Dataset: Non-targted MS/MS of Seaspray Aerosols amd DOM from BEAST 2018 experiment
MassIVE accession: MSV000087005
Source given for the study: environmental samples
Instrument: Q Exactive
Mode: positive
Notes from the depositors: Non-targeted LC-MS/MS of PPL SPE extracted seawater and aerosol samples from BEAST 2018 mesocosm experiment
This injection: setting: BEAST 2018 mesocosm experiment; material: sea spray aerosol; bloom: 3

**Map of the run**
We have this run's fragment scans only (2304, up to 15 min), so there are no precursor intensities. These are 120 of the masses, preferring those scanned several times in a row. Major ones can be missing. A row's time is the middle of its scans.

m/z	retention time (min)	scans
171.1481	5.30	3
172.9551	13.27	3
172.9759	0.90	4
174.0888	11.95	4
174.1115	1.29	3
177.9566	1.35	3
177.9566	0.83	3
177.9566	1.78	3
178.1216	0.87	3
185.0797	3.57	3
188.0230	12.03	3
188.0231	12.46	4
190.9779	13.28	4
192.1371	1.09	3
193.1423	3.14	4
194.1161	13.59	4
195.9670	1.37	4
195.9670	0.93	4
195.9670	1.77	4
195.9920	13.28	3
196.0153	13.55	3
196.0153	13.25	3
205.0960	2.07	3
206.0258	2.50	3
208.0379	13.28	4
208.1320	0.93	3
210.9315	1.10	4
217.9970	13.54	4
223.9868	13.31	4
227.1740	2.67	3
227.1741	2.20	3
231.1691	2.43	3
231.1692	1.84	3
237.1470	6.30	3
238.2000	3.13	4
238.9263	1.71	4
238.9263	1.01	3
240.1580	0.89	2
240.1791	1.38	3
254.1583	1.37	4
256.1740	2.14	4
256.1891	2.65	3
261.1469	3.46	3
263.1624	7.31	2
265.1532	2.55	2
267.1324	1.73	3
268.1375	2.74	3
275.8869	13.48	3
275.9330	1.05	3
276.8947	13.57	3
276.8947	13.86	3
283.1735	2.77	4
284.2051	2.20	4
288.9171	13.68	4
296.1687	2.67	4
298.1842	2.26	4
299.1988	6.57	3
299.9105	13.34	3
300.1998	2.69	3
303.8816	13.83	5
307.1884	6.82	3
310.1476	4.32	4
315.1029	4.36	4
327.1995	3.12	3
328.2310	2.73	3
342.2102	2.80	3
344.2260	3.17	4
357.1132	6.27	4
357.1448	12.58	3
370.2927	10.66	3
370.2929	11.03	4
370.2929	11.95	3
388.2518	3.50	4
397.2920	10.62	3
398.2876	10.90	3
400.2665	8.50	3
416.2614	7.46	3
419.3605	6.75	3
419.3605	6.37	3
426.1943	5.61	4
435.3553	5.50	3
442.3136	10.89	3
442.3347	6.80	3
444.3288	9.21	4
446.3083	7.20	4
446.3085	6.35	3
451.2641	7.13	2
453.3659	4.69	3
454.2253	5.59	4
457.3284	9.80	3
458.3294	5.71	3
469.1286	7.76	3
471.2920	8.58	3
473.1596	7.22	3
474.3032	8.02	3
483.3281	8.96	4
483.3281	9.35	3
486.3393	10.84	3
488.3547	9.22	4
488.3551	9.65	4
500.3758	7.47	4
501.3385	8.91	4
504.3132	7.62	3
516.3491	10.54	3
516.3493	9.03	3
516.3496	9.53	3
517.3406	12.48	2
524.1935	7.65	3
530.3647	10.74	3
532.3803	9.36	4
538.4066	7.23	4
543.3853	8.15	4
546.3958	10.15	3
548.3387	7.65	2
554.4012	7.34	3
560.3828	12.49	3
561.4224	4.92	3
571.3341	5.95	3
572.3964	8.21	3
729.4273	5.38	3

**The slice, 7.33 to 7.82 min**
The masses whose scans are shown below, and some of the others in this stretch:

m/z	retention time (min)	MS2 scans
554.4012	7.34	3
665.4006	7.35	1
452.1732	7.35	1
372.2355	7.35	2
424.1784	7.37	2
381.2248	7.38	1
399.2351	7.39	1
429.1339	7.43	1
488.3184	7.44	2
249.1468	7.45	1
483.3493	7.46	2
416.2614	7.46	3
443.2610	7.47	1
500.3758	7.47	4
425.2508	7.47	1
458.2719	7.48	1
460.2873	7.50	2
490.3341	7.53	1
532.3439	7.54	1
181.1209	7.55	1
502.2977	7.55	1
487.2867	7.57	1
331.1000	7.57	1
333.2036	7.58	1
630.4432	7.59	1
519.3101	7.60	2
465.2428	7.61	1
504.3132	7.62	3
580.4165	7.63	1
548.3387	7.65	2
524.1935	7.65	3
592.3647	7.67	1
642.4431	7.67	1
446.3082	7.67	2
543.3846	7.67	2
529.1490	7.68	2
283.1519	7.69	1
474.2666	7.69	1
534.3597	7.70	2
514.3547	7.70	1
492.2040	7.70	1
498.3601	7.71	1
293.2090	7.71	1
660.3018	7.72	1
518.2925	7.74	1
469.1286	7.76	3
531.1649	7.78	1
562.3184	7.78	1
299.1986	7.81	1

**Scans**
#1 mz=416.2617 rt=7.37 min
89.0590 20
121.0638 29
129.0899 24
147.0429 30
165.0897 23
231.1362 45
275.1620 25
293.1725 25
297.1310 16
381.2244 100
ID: C21H38NO7+; most likely C21H34O7 as [M+NH4]+. No structure assigned. (p = 0.97)

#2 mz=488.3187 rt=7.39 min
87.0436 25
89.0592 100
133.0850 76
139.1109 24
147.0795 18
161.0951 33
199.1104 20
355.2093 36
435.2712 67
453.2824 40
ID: C25H46NO8+; most likely C25H42O8 as [M+NH4]+. No structure assigned. (p = 0.98)

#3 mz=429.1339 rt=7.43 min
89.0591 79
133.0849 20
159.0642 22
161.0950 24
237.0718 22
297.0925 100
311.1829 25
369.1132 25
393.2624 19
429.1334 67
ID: C17H26NaO11+; most likely C17H26O11 as [M+Na]+. No structure assigned. (p = 0.91) Likely class: Carboxylic acids and derivatives. This ion alone may not settle the call.

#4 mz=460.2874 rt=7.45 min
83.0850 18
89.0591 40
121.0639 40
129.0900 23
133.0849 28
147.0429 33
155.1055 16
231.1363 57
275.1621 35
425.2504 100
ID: C23H42NO8+; most likely C23H38O8 as [M+NH4]+. No structure assigned. (p = 0.97)

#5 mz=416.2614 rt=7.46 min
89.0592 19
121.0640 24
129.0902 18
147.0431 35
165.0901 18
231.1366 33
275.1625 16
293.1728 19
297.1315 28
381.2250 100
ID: C21H38NO7+; most likely C21H34O7 as [M+NH4]+. No structure assigned. (p = 0.97)

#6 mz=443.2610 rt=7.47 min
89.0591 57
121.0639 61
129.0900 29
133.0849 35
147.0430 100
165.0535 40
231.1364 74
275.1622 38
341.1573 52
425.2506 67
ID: Comes out with scan 4, and together they fit one molecule, C23H38O8, as [M+NH4]+ there and [M+H]+ here. So this ion is probably C23H39O8+.

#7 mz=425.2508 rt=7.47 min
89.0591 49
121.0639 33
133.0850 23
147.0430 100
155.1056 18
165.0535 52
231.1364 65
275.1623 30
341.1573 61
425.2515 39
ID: Comes out with scan 4, and together they fit one molecule, C23H38O8, as [M+NH4]+ there and [M+H-H2O]+ here. That would make the ion C23H37O7+.

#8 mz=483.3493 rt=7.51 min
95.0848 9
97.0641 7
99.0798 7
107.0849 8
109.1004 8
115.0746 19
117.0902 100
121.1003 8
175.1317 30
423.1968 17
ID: Likely PPG (8), CC(O)COC(C)COC(C)COC(C)COC(C)COC(C)COC(C)COC(C)CO or a close isomer (C24H50O9, [M+H]+). (p = 0.87). Likely class: Organooxygen compounds.
Chance of each structure for C24H50O9 [M+H]+: PPG (8), CC(O)COC(C)COC(C)COC(C)COC(C)COC(C)COC(C)COC(C)CO (0.32); CC(O)COC(C)COC(C)COC(C)COCC(C)OCC(C)OCC(C)OCC(C)O (0.06); other (0.62)

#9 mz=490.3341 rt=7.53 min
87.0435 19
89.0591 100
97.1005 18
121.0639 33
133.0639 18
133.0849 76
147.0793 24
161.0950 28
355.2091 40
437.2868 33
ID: C25H48NO8+; most likely C25H44O8 as [M+NH4]+. No structure assigned. (p = 0.98)

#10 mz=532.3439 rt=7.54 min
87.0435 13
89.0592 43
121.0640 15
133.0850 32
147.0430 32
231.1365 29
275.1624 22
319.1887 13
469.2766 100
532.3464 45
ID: Best ion formula, uncertain: C27H50NO9+. The call may need more than this one scan. (p = 0.60)

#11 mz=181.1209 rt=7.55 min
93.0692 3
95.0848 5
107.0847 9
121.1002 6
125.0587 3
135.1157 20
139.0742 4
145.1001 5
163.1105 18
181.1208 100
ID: Neutral formula C11H16O2 ([M+H]+); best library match Dihydroactinidiolide, SMILES CC1(C)CCCC2(C)OC(=O)C=C12.

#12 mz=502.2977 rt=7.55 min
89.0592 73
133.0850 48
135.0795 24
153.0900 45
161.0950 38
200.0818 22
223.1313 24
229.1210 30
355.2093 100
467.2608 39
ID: C25H44NO9+; most likely C25H40O9 as [M+NH4]+. No structure assigned. (p = 0.84)

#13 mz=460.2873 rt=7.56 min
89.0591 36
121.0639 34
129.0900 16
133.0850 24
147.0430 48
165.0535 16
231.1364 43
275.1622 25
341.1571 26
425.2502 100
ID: C23H42NO8+; most likely C23H38O8 as [M+NH4]+. No structure assigned. (p = 0.97)

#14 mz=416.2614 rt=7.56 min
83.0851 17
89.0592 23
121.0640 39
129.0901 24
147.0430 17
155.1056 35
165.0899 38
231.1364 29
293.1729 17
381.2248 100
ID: C21H38NO7+; most likely C21H34O7 as [M+NH4]+. No structure assigned. (p = 0.96)

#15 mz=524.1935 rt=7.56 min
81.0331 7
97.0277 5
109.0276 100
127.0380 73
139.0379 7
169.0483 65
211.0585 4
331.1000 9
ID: Tentatively CC(=O)OCC(COC(C)=O)OC1OC(COC(C)=O)C(OC(C)=O)C(OC(C)=O)C1OC(C)=O or a related isomer (C21H30O14, [M+NH4]+). (p = 0.52).
Chance of each structure for C21H30O14 [M+NH4]+: CC(=O)OCC(COC(C)=O)OC1OC(COC(C)=O)C(OC(C)=O)C(OC(C)=O)C1OC(C)=O (0.24); CC(=O)OCC(COC1OC(COC(C)=O)C(OC(C)=O)C(OC(C)=O)C1OC(C)=O)OC(C)=O (0.12); other (0.64)

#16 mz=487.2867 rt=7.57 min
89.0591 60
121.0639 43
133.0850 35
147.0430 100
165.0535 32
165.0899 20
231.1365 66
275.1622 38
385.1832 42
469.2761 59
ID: C25H43O9+; most likely C25H42O9 as [M+H]+. No structure assigned. (p = 0.86)

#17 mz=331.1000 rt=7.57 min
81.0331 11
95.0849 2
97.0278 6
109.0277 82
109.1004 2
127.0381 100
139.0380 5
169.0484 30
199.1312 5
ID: Ion formula C14H19O9+; adduct and structure open. (p = 1.00). Likely class: Carboxylic acids and derivatives.
Chance of each structure for C14H20O10 [M+H-H2O]+: CC(=O)OCC1OC(O)C(OC(C)=O)C(OC(C)=O)C1OC(C)=O (0.18); other (0.82)

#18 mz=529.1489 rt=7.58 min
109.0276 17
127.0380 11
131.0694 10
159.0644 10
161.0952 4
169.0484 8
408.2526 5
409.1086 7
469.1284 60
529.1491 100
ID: Comes out with scan 15, and the two masses fit one molecule, C21H30O14, as [M+NH4]+ there and [M+Na]+ here. The ion is then C21H30NaO14+.
Chance of each structure for C21H30O14 [M+Na]+: CC(=O)OCC(COC(C)=O)OC1OC(COC(C)=O)C(OC(C)=O)C(OC(C)=O)C1OC(C)=O (0.17); CC(=O)OCC(COC1OC(COC(C)=O)C(OC(C)=O)C(OC(C)=O)C1OC(C)=O)OC(C)=O (0.11); COC1OC(C(OC(C)=O)C(COC(C)=O)OC(C)=O)C(OC(C)=O)C(OC(C)=O)C1OC(C)=O (0.10); Perseitol Heptaacetate, CC(=O)OCC(OC(C)=O)C(OC(C)=O)C(OC(C)=O)C(OC(C)=O)C(COC(C)=O)OC(C)=O (0.05); other (0.57)

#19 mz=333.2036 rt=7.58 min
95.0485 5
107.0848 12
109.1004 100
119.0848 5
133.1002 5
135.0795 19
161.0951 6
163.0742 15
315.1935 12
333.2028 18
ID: Ion formula C20H29O4+; adduct and structure open. (p = 1.00)

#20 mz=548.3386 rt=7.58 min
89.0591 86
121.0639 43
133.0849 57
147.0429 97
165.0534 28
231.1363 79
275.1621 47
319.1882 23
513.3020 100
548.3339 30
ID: C27H50NO10+; most likely C27H46O10 as [M+NH4]+. No structure assigned. (p = 0.82)

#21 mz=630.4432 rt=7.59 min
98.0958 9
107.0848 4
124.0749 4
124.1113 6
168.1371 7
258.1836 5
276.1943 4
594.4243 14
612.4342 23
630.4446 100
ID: C36H60N3O6+; most likely C36H59N3O6 as [M+H]+. No structure assigned. (p = 0.87)

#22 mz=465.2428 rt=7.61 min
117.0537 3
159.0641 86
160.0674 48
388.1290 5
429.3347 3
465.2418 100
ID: C23H38NaO8+; most likely C23H38O8 as [M+Na]+. No structure assigned. This ion alone may not settle the call. (p = 0.90)

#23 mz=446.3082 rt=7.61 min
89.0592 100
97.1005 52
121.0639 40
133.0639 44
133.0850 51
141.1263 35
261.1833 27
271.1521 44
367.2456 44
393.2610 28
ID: C23H44NO7+; most likely C23H40O7 as [M+NH4]+. No structure assigned. (p = 1.00)

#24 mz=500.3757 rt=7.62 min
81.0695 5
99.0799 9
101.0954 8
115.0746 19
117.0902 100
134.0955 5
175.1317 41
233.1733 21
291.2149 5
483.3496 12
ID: Appears at about the same time as scan 8, and the two masses fit one molecule, C24H50O9, as [M+H]+ there and [M+NH4]+ here. Likely PPG (8), CC(O)COC(C)COC(C)COC(C)COC(C)COC(C)COC(C)COC(C)CO (C24H50O9, [M+NH4]+). (p = 0.74).
Chance of each structure for C24H50O9 [M+NH4]+: PPG (8), CC(O)COC(C)COC(C)COC(C)COC(C)COC(C)COC(C)COC(C)CO (0.74); OCCCOCCCOCCCOCCCOCCCOCCCOCCCOCCCO (0.05); CC(O)COC(C)COC(C)COC(C)COCC(C)OCC(C)OCC(C)OCC(C)O (0.04); other (0.17)

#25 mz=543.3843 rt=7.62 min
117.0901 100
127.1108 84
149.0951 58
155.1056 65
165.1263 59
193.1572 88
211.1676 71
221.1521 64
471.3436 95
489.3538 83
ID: C30H55O8+; most likely C30H54O8 as [M+H]+. No structure assigned. A better scan would help confirm this. (p = 0.78)

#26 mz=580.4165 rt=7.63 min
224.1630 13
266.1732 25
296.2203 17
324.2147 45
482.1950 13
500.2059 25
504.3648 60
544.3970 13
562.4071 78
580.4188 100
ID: Best ion formula, uncertain: C33H58NO7+. (p = 0.88)

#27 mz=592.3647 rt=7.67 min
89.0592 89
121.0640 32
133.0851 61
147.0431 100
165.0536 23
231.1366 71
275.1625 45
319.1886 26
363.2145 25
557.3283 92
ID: C29H54NO11+; most likely C29H50O11 as [M+NH4]+. No structure assigned. (p = 0.82)

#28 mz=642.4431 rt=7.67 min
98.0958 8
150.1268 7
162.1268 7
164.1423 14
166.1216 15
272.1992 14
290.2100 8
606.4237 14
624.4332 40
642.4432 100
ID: Best ion formula, uncertain: C37H60N3O6+. (p = 0.54)

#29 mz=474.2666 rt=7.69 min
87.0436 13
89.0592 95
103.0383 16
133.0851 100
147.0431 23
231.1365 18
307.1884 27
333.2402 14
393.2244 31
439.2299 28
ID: C23H40NO9+; most likely C23H36O9 as [M+NH4]+. No structure assigned. A better scan would help confirm this. (p = 0.81)

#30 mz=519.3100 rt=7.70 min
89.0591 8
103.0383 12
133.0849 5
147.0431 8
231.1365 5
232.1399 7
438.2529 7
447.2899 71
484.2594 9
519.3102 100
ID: Best ion formula, uncertain: C24H48NaO10+. A better scan would help confirm this. (p = 0.71)

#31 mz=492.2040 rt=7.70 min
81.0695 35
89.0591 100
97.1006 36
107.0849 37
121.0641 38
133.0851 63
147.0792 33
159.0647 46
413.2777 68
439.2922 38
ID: Best ion formula, uncertain: C21H34NO12+. (p = 0.82)

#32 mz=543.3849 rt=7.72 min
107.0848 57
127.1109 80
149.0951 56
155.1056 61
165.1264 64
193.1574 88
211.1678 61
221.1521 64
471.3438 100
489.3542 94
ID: C30H55O8+; most likely C30H54O8 as [M+H]+. No structure assigned. (p = 0.93)

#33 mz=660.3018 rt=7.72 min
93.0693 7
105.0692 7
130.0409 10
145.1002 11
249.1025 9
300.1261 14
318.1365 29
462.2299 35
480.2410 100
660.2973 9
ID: Ranked ion formulas (unconfirmed): C31H52NO10P2+, score 0.17. Precursor loses C6H12O6 to 480.2410. By mass alone: 145.1002 C11H13+, 105.0692 C8H9+, 93.0693 C7H9+.

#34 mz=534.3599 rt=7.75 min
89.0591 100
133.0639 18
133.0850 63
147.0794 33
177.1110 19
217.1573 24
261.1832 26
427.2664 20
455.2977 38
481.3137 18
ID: C27H52NO9+; most likely C27H48O9 as [M+NH4]+. No structure assigned. (p = 0.98)

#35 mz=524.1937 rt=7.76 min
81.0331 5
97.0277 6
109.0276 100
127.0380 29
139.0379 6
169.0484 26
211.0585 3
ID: Tentatively CC(=O)OCC(COC(C)=O)OC1OC(COC(C)=O)C(OC(C)=O)C(OC(C)=O)C1OC(C)=O or a related isomer (C21H30O14, [M+NH4]+). (p = 0.52). Likely class: Carboxylic acids and derivatives.
Chance of each structure for C21H30O14 [M+NH4]+: CC(=O)OCC(COC(C)=O)OC1OC(COC(C)=O)C(OC(C)=O)C(OC(C)=O)C1OC(C)=O (0.24); CC(=O)OCC(COC1OC(COC(C)=O)C(OC(C)=O)C(OC(C)=O)C1OC(C)=O)OC(C)=O (0.12); other (0.64)

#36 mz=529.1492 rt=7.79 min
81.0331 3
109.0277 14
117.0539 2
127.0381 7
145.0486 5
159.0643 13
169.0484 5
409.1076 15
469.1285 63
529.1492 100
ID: This mass peaks at the same time as that of scan 15, and the two masses fit one molecule, C21H30O14, as [M+NH4]+ there and [M+Na]+ here. Tentatively CC(=O)OCC(COC(C)=O)OC1OC(COC(C)=O)C(OC(C)=O)C(OC(C)=O)C1OC(C)=O or a related isomer (C21H30O14, [M+Na]+). (p = 0.51).
Chance of each structure for C21H30O14 [M+Na]+: CC(=O)OCC(COC(C)=O)OC1OC(COC(C)=O)C(OC(C)=O)C(OC(C)=O)C1OC(C)=O (0.18); CC(=O)OCC(COC1OC(COC(C)=O)C(OC(C)=O)C(OC(C)=O)C1OC(C)=O)OC(C)=O (0.11); COC1OC(C(OC(C)=O)C(COC(C)=O)OC(C)=O)C(OC(C)=O)C(OC(C)=O)C1OC(C)=O (0.10); Perseitol Heptaacetate, CC(=O)OCC(OC(C)=O)C(OC(C)=O)C(OC(C)=O)C(OC(C)=O)C(COC(C)=O)OC(C)=O (0.05); other (0.56)

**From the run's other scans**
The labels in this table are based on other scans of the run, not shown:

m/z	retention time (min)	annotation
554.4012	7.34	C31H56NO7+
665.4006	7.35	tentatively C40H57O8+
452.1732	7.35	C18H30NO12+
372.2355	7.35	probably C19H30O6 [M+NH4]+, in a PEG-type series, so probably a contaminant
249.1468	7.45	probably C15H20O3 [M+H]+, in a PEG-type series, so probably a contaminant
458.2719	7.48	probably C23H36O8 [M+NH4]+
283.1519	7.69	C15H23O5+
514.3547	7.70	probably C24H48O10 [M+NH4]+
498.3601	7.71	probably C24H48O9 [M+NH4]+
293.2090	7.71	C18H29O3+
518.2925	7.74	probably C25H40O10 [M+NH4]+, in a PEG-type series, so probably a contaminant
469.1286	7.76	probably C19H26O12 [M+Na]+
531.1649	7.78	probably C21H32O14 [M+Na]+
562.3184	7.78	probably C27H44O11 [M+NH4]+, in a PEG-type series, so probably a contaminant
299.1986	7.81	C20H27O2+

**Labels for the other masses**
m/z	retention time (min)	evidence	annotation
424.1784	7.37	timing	probably [M+NH4]+ of the molecule that gives 429.1339 (C17H26O11)
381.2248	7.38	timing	probably [M+H-H2O]+ of the molecule that gives 416.2614 (C21H34O7), in a PEG-type series, so probably a contaminant
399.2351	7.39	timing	probably [M+H]+ of the molecule that gives 416.2614 (C21H34O7), in a PEG-type series, so probably a contaminant
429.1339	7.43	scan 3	probably C17H26O11 [M+Na]+
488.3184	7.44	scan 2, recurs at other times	probably C25H42O8 [M+NH4]+ (perhaps background, or a peak's tail)
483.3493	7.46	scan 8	likely PPG (8) or an isomer, C24H50O9 [M+H]+, usually a lab contaminant
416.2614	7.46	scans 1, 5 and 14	probably C21H34O7 [M+NH4]+, in a PEG-type series, so probably a contaminant
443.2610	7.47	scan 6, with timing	probably [M+H]+ of the molecule that gives 460.2873 (C23H38O8), in a PEG-type series, so probably a contaminant
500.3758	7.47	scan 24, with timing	probably [M+NH4]+ of the molecule that gives 483.3493 (likely PPG (8) or an isomer), usually a lab contaminant
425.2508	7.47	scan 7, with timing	probably [M+H-H2O]+ of the molecule that gives 460.2873 (C23H38O8), in a PEG-type series, so probably a contaminant
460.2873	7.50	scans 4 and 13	probably C23H38O8 [M+NH4]+, in a PEG-type series, so probably a contaminant
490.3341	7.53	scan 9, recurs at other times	probably C25H44O8 [M+NH4]+ (perhaps background, or a peak's tail)
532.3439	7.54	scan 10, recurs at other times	tentatively C27H50NO9+ (perhaps background, or a peak's tail)
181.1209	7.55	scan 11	putatively Dihydroactinidiolide, C11H16O2 [M+H]+
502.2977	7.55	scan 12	probably C25H40O9 [M+NH4]+
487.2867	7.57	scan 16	probably C25H42O9 [M+H]+
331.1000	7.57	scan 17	C14H19O9+
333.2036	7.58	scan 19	C20H29O4+
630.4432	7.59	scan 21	probably C36H59N3O6 [M+H]+
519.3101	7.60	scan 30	tentatively C24H48NaO10+
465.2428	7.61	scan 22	probably C23H38O8 [M+Na]+
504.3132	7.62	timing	probably [M+NH4]+ of the molecule that gives 487.2867 (C25H42O9)
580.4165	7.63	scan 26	tentatively C33H58NO7+
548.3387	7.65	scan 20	probably C27H46O10 [M+NH4]+, in a PEG-type series, so probably a contaminant
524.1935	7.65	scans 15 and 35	tentatively CC(=O)OCC(COC(C)=O)OC1OC(COC(C)=O)C(OC(C)=O)C(OC(C)=O)C1OC(C)=O or an isomer, C21H30O14 [M+NH4]+
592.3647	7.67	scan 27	probably C29H50O11 [M+NH4]+, in a PEG-type series, so probably a contaminant
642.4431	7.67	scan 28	tentatively C37H60N3O6+
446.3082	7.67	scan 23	probably C23H40O7 [M+NH4]+
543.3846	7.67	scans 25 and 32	probably C30H54O8 [M+H]+
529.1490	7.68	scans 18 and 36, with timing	probably [M+Na]+ of the molecule that gives 524.1935 (C21H30O14)
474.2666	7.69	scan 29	probably C23H36O9 [M+NH4]+, in a PEG-type series, so probably a contaminant
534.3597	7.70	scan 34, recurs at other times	probably C27H48O9 [M+NH4]+ (perhaps background, or a peak's tail)
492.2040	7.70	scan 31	tentatively C21H34NO12+
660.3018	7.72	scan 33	unknown

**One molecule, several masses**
- At 7.43 min, 2 masses probably come from one molecule, C17H26O11: 429.1339 [M+Na]+ and 424.1784 [M+NH4]+.
- At 7.46 min, 2 masses probably come from one molecule, likely PPG (8) or an isomer (C24H50O9), usually a lab contaminant: 483.3493 [M+H]+ and 500.3758 [M+NH4]+.
- At 7.46 min, 3 masses probably come from one molecule, C21H34O7, in a PEG-type series, so probably a contaminant: 416.2614 [M+NH4]+, 399.2351 [M+H]+ and 381.2248 [M+H-H2O]+.
- At 7.50 min, 3 masses probably come from one molecule, C23H38O8, in a PEG-type series, so probably a contaminant: 460.2873 [M+NH4]+, 443.2610 [M+H]+ and 425.2508 [M+H-H2O]+.
- At 7.57 min, 2 masses probably come from one molecule, C25H42O9: 487.2867 [M+H]+ and 504.3132 [M+NH4]+.
- At 7.65 min, 2 masses probably come from one molecule, tentatively CC(=O)OCC(COC(C)=O)OC1OC(COC(C)=O)C(OC(C)=O)C(OC(C)=O)C1OC(C)=O or an isomer (C21H30O14): 524.1935 [M+NH4]+ and 529.1490 [M+Na]+.